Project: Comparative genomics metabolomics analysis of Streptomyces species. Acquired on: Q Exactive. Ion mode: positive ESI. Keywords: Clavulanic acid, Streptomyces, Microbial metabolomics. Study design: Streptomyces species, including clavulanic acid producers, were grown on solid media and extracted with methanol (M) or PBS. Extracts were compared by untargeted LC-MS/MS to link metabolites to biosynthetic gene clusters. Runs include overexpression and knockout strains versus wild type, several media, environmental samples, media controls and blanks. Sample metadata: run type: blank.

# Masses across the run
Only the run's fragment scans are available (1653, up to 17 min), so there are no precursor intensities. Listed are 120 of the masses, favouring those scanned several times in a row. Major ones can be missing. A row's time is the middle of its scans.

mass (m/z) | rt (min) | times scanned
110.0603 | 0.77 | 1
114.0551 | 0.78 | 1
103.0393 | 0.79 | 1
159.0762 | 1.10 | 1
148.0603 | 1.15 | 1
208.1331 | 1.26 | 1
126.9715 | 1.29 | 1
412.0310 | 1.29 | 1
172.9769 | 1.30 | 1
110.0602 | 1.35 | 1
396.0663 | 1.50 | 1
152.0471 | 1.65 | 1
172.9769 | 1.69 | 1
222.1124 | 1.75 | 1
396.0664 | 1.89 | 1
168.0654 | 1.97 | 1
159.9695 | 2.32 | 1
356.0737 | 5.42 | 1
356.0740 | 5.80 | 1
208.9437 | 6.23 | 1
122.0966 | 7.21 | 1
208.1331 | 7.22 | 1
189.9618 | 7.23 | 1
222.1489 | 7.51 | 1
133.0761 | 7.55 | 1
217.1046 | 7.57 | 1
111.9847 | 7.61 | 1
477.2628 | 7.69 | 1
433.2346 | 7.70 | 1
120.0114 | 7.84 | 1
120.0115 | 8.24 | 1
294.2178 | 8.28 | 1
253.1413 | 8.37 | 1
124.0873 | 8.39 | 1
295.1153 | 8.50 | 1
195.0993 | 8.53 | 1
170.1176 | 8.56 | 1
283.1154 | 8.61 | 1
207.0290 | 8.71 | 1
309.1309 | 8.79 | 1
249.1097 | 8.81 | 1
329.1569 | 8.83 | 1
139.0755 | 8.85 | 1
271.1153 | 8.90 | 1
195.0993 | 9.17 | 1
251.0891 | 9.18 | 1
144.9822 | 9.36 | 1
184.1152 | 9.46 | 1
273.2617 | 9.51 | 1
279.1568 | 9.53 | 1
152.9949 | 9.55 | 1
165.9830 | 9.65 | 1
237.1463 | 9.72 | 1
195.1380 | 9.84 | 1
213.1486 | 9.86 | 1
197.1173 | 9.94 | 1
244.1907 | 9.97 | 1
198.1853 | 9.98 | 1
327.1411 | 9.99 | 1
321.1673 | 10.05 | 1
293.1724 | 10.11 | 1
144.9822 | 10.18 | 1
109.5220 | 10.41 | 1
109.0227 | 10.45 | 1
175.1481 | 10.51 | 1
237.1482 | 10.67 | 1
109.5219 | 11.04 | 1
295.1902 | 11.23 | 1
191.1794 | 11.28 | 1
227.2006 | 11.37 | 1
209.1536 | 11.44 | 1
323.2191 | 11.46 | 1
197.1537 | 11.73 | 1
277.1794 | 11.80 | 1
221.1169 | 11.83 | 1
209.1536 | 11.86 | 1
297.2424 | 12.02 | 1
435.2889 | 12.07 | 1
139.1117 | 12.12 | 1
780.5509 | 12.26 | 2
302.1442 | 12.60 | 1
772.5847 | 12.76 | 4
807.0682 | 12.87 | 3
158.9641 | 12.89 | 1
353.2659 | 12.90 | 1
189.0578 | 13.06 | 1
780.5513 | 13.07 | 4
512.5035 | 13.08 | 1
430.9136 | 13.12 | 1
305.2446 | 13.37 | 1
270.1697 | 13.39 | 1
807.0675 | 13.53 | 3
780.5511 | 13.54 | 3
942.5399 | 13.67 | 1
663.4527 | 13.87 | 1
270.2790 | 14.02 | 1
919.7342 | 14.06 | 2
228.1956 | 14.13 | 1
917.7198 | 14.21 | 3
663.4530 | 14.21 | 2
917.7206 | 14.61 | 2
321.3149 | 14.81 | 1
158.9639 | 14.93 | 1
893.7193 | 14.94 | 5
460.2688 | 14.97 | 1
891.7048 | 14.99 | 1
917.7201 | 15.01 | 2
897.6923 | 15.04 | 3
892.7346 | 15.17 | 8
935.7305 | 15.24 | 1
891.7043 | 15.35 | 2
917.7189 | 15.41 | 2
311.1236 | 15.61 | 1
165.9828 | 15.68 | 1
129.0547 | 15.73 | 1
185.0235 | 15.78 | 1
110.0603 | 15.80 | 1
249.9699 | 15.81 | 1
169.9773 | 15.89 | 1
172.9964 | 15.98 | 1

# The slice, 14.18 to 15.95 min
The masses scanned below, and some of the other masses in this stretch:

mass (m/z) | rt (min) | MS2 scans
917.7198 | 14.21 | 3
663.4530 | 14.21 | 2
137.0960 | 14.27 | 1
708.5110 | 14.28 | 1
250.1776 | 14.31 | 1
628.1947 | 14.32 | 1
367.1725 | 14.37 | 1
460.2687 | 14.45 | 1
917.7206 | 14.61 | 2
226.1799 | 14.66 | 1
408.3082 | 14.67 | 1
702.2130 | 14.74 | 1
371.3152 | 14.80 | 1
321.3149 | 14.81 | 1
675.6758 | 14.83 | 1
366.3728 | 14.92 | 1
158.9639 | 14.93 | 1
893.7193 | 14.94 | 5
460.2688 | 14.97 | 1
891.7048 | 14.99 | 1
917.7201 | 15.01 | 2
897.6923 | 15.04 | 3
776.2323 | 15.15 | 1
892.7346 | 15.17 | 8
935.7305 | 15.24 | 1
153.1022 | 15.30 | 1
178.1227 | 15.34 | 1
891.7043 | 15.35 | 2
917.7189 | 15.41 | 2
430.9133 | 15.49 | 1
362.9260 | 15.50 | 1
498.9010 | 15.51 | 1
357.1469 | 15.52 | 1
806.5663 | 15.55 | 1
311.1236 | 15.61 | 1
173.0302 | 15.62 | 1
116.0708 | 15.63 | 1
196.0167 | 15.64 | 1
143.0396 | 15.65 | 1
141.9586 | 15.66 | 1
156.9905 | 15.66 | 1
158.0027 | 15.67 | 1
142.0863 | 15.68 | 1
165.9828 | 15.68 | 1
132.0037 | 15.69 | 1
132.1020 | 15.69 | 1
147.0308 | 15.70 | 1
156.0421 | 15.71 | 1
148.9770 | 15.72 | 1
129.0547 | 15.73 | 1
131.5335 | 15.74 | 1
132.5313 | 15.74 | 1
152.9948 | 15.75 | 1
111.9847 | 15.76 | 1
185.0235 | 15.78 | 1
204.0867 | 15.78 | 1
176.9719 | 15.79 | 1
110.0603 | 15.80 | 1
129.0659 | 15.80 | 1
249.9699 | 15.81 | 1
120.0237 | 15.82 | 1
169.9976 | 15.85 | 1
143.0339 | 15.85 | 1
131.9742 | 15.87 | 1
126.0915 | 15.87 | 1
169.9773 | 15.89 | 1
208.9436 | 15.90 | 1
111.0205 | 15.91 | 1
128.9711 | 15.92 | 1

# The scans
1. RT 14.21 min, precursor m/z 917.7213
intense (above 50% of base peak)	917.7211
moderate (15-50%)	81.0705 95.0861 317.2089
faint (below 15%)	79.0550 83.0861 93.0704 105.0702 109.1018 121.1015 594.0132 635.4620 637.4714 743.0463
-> Tentative composition C57H98NaO7+.
Annotated peaks:
917.7211 precursor
121.1015 C9H13+
109.1018 C8H13+
105.0702 C8H9+
95.0861 C7H11+
93.0704 C7H9+
83.0861 C6H11+
81.0705 C6H9+
79.0550 C6H7+

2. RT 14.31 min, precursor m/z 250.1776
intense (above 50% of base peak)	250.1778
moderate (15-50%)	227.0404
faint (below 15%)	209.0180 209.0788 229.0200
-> The ion is C13H25NNaO2+. This ion alone may not settle the call.

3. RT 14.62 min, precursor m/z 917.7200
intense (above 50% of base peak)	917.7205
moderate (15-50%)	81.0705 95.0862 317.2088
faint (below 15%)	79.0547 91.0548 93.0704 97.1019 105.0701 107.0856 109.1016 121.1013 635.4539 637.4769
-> Tentative composition C57H98NaO7+.
Annotated peaks:
917.7205 precursor
121.1013 C9H13+
109.1016 C8H13+
107.0856 C8H11+
105.0701 C8H9+
97.1019 C7H13+
95.0862 C7H11+
93.0704 C7H9+
91.0548 C7H7+
81.0705 C6H9+
79.0547 C6H7+

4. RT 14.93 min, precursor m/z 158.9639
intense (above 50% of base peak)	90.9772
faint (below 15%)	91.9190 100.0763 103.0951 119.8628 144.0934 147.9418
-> Likely salt cluster ion. Confidence 0.65.

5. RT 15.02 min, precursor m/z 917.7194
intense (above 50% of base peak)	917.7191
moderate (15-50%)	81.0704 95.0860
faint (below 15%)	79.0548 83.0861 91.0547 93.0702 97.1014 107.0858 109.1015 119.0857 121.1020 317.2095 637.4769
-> Tentative composition C57H98NaO7+.
Annotated peaks:
917.7191 precursor
317.2095 C18H30NaO3+
121.1020 C9H13+
119.0857 C9H11+
109.1015 C8H13+
107.0858 C8H11+
97.1014 C7H13+
95.0860 C7H11+
93.0702 C7H9+
91.0547 C7H7+
83.0861 C6H11+
81.0704 C6H9+
79.0548 C6H7+

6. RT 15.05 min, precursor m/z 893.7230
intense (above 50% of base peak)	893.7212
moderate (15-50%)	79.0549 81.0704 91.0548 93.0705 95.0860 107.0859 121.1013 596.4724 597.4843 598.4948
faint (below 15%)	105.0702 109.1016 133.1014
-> Tentative composition C55H98NaO7+.
Annotated peaks:
893.7212 precursor
598.4948 C37H67NaO4+•
133.1014 C10H13+
121.1013 C9H13+
109.1016 C8H13+
107.0859 C8H11+
105.0702 C8H9+
95.0860 C7H11+
93.0705 C7H9+
91.0548 C7H7+
81.0704 C6H9+
79.0549 C6H7+

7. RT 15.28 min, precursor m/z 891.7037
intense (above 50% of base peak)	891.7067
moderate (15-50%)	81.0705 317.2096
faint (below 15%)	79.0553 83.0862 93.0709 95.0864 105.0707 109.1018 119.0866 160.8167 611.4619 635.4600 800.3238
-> Tentative composition C55H96NaO7+.
Annotated peaks:
891.7067 precursor
317.2096 C18H30NaO3+
119.0866 C9H11+
109.1018 C8H13+
105.0707 C8H9+
95.0864 C7H11+
93.0709 C7H9+
83.0862 C6H11+
81.0705 C6H9+
79.0553 C6H7+

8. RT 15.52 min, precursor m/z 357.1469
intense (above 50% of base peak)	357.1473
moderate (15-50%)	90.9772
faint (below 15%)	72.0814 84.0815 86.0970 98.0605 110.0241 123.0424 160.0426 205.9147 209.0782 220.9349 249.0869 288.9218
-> Small ions: 110.0241 C5H4NO2+, 98.0605 C5H8NO+, 86.0970 C5H12N+, 84.0815 C5H10N+, 72.0814 C4H10N+. Often a marker: 86.0970 (leucine or isoleucine immonium); isomers are possible. Formula: undetermined. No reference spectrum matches.

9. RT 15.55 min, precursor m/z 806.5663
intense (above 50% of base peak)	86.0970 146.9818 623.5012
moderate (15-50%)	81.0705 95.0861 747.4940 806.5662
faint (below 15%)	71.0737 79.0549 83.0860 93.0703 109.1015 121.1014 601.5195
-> C44H82NNaO8P+; most likely C44H82NO8P as [M+Na]+. No structure assigned. Confidence 0.83. Likely class: Glycerophospholipids.
Annotated peaks:
806.5662 precursor
601.5195 C37H70NaO4+
146.9818 C2H5NaO4P+
121.1014 C9H13+
109.1015 C8H13+
95.0861 C7H11+
93.0703 C7H9+
86.0970 C5H12N+
83.0860 C6H11+
81.0705 C6H9+
79.0549 C6H7+

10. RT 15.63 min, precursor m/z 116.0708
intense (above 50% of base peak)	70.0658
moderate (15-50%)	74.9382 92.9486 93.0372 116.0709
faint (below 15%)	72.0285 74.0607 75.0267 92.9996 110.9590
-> [M+H]+ of C5H9NO2, probably Proline, O=C(O)C1CCCN1. Confidence 0.80.
Candidates for C5H9NO2 [M+H]+, with the chance of each:
80% Proline, O=C(O)C1CCCN1
20% something else
Annotated peaks:
116.0709 precursor
70.0658 C4H8N+ pyrrolinium (proline/pyrrolidine immonium)

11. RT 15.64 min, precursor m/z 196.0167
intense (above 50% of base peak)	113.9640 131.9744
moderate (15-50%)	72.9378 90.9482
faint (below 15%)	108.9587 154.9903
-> Likely inorganic or metal-containing ion. Confidence 0.80.

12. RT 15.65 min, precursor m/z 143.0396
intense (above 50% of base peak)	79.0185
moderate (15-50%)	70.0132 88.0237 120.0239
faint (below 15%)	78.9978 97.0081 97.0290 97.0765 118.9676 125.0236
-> Formula: undetermined. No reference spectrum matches.

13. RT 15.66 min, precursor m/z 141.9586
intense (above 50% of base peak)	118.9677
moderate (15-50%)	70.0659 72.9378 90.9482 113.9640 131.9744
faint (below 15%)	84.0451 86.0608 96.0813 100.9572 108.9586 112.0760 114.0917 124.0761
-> Probably not a sample metabolite as such: chromium adduct ion, CrC2H4NO3+. Confidence 0.67.

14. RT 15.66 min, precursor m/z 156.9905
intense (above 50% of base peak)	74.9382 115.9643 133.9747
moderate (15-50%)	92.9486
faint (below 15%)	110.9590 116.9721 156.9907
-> Likely inorganic or metal-containing ion. Confidence 0.80.

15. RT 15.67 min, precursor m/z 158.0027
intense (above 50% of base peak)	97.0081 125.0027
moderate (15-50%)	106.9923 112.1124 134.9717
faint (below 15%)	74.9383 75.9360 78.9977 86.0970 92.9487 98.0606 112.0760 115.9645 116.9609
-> Formula: undetermined. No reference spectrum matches.

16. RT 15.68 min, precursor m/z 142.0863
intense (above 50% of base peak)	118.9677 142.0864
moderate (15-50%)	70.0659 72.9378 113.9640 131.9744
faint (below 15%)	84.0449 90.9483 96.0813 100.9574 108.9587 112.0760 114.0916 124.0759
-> Tentative composition C7H12NO2+. Much of the strong signal is not assigned to this ion.

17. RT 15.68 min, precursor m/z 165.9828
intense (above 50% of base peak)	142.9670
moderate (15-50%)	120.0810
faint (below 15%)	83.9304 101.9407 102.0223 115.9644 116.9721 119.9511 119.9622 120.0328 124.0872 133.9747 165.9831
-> Likely inorganic or metal-containing ion. Confidence 0.80.

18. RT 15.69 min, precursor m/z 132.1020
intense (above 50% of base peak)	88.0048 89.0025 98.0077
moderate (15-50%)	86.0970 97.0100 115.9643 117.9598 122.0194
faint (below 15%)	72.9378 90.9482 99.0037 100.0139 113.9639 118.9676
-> C6H14NO2+; most likely C6H13NO2 as [M+H]+. No structure assigned. Much of the strong signal is not assigned to this ion.

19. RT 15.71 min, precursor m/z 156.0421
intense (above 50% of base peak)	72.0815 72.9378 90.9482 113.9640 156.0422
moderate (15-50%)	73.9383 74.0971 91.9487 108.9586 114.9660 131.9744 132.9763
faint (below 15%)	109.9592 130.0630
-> Likely inorganic or metal-containing ion. This scan alone may not settle the call. Confidence 0.78.

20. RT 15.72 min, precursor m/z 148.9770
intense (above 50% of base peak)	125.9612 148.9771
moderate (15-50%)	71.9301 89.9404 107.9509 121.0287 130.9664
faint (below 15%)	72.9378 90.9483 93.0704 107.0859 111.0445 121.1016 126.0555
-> Probably not a sample metabolite as such: iron adduct ion, FeC2H7NO3+. Confidence 0.97.

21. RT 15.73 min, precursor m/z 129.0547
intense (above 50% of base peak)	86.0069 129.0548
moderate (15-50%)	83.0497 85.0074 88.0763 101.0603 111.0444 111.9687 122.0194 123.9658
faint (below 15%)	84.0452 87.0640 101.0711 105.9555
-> C6H9O3+; most likely C6H8O3 as [M+H]+. No structure assigned. Much of the strong signal is not assigned to this ion.

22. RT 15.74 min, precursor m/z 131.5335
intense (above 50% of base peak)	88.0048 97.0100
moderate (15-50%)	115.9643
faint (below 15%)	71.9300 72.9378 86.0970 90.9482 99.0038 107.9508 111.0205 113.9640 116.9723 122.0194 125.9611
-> Likely inorganic or metal-containing ion. This scan alone may not settle the call. Confidence 0.78.

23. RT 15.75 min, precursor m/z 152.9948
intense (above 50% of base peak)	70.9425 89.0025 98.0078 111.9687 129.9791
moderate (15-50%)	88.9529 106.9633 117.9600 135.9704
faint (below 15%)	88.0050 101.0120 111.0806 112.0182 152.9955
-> Likely inorganic or metal-containing ion. This scan alone may not settle the call. Confidence 0.78.

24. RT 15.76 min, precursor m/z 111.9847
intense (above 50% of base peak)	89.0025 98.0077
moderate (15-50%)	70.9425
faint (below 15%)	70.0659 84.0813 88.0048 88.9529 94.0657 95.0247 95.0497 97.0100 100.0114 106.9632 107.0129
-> Formula: undetermined. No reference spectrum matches.

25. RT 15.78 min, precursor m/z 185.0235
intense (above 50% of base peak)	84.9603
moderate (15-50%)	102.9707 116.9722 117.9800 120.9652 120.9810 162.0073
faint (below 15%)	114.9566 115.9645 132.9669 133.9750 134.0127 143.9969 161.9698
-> Likely inorganic or metal-containing ion. Confidence 0.80.

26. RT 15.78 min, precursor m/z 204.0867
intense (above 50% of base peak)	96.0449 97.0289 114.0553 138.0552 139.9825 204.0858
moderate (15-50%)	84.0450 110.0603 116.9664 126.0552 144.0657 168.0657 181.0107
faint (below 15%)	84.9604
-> Neutral losses: 2 H2O to 168.0657, C2H4O2 to 144.0657. Small ions: 144.0657 C6H10NO3+, 138.0552 C7H8NO2+, 126.0552 C6H8NO2+, 114.0553 C5H8NO2+, 110.0603 C6H8NO+, 97.0289 C5H5O2+, 96.0449 C5H6NO+, 84.0450 C4H6NO+. Often a marker: 84.0450 (glutamate or glutamine fragment); isomers are possible. Formula: undetermined. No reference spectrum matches.

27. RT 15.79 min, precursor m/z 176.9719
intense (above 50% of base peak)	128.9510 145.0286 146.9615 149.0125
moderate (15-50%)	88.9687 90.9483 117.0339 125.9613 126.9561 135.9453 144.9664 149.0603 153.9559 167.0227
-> Probably not a sample metabolite as such: iron adduct ion, FeC4H6N2ONa+. Confidence 0.93.

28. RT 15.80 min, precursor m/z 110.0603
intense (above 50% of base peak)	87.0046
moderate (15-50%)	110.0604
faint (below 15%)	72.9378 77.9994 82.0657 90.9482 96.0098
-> Tentative composition C6H8NO+. Much of the strong signal is not assigned to this ion.

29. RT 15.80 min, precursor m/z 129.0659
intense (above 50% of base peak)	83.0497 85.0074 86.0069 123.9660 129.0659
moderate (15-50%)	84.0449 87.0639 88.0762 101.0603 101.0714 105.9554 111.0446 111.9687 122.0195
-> Tentative composition C5H9N2O2+. The call may need more than this one scan. Much of the strong signal is not assigned to this ion.

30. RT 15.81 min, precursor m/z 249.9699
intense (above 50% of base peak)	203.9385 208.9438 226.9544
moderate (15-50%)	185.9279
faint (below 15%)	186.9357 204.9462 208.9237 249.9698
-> Likely inorganic or metal-containing ion. Confidence 0.80.

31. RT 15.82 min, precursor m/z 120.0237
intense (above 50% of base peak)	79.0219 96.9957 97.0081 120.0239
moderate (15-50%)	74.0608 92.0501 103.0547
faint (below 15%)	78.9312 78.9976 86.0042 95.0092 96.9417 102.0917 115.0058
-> Formula: undetermined. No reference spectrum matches.

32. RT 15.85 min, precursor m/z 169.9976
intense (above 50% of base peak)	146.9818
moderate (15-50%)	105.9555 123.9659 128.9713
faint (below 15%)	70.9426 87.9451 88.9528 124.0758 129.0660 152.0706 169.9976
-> Likely inorganic or metal-containing ion. Confidence 0.80.

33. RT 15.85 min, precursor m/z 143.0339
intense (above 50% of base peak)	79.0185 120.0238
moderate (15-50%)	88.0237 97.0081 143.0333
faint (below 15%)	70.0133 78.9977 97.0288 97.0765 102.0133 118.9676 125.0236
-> C6H7O4+; most likely C6H6O4 as [M+H]+. No structure assigned. Much of the strong signal is not assigned to this ion.

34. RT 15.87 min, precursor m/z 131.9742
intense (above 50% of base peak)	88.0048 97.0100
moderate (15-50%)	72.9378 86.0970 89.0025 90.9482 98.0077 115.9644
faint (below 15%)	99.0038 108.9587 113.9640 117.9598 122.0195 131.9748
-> Probably not a sample metabolite as such: iron adduct ion, FeC2H6NO2+. This scan alone may not settle the call. Confidence 0.95.

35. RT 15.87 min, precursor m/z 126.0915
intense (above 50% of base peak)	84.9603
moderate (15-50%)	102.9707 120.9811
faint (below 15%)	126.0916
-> The ion is C7H12NO+. This scan alone may not settle the call. Much of the strong signal is not assigned to this ion.

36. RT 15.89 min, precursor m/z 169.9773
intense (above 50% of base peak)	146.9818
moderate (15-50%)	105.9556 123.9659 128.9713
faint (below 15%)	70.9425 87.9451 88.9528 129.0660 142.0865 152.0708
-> Likely inorganic or metal-containing ion. Confidence 0.80.

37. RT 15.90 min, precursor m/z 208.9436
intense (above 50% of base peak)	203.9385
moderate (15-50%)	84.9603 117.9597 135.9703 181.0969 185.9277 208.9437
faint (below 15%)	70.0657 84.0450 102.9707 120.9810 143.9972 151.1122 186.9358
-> Likely inorganic or metal-containing ion. Confidence 0.80.

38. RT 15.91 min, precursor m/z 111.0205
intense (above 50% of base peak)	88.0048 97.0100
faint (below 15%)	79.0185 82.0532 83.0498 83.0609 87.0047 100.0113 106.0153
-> Formula: undetermined. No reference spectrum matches.

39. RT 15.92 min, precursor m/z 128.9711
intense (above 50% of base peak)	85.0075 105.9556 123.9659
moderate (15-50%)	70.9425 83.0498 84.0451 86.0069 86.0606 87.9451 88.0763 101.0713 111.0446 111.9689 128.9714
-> Formula: undetermined. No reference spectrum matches.

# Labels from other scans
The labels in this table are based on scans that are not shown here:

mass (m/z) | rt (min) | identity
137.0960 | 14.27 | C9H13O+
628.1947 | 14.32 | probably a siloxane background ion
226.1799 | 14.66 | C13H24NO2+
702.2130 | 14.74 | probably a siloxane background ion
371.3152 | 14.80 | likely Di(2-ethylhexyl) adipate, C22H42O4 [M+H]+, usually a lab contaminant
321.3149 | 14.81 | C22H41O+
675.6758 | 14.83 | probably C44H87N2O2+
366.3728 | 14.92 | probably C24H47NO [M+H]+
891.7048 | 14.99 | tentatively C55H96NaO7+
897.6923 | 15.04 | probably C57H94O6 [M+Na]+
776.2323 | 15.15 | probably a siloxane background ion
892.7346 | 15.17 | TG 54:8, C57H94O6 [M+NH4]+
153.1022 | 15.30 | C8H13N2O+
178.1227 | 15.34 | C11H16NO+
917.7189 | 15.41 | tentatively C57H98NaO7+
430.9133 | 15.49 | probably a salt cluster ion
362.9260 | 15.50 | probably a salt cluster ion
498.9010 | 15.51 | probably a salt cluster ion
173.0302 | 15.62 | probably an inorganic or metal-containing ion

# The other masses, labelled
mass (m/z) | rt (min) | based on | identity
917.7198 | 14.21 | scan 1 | tentatively C57H98NaO7+
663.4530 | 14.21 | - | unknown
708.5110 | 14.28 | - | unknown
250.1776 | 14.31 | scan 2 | probably C13H25NNaO2+
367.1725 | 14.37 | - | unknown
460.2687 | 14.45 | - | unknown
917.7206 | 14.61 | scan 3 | tentatively C57H98NaO7+
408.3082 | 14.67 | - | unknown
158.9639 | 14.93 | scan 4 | probably a salt cluster ion
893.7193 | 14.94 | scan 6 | tentatively C55H98NaO7+
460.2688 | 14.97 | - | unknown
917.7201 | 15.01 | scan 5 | tentatively C57H98NaO7+
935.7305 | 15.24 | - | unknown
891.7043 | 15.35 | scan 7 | tentatively C55H96NaO7+
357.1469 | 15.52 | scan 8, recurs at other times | unknown (perhaps background, or a peak's tail)
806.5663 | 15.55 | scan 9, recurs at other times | probably C44H82NO8P [M+Na]+ (perhaps background, or a peak's tail)
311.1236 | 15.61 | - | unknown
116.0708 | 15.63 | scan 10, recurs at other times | likely Proline, C5H9NO2 [M+H]+ (perhaps background, or a peak's tail)
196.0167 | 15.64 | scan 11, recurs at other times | probably an inorganic or metal-containing ion (perhaps background, or a peak's tail)
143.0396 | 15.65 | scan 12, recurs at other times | unknown (perhaps background, or a peak's tail)
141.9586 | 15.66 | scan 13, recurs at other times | probably a chromium adduct ion (perhaps background, or a peak's tail)
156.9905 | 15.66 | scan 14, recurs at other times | probably an inorganic or metal-containing ion (perhaps background, or a peak's tail)
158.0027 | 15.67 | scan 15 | unknown
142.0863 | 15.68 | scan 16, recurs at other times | tentatively C7H12NO2+ (the spectrum may be mixed) (perhaps background, or a peak's tail)
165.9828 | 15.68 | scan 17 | probably an inorganic or metal-containing ion
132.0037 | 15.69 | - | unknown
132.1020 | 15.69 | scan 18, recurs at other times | probably C6H13NO2 [M+H]+ (the spectrum may be mixed) (perhaps background, or a peak's tail)
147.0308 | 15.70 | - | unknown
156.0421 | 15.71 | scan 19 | probably an inorganic or metal-containing ion
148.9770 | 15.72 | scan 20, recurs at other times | probably an iron adduct ion (perhaps background, or a peak's tail)
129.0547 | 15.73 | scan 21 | probably C6H8O3 [M+H]+ (the spectrum may be mixed)
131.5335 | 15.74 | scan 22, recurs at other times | probably an inorganic or metal-containing ion (perhaps background, or a peak's tail)
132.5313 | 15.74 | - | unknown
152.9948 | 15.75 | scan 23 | probably an inorganic or metal-containing ion
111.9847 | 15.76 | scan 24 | unknown
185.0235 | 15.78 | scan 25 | probably an inorganic or metal-containing ion
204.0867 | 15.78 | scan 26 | unknown
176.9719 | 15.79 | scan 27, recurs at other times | probably an iron adduct ion (perhaps background, or a peak's tail)
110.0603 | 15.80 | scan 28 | tentatively C6H8NO+ (the spectrum may be mixed)
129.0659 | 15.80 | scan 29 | tentatively C5H9N2O2+ (the spectrum may be mixed)
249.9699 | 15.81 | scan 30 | probably an inorganic or metal-containing ion
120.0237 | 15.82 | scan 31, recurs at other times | unknown (perhaps background, or a peak's tail)
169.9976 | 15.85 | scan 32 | probably an inorganic or metal-containing ion
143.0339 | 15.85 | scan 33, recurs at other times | probably C6H6O4 [M+H]+ (the spectrum may be mixed) (perhaps background, or a peak's tail)
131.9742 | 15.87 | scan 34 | probably an iron adduct ion
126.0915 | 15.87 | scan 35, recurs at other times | probably C7H12NO+ (the spectrum may be mixed) (perhaps background, or a peak's tail)
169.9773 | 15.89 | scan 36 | probably an inorganic or metal-containing ion
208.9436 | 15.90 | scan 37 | probably an inorganic or metal-containing ion
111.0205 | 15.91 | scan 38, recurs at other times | unknown (perhaps background, or a peak's tail)
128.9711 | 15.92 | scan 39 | unknown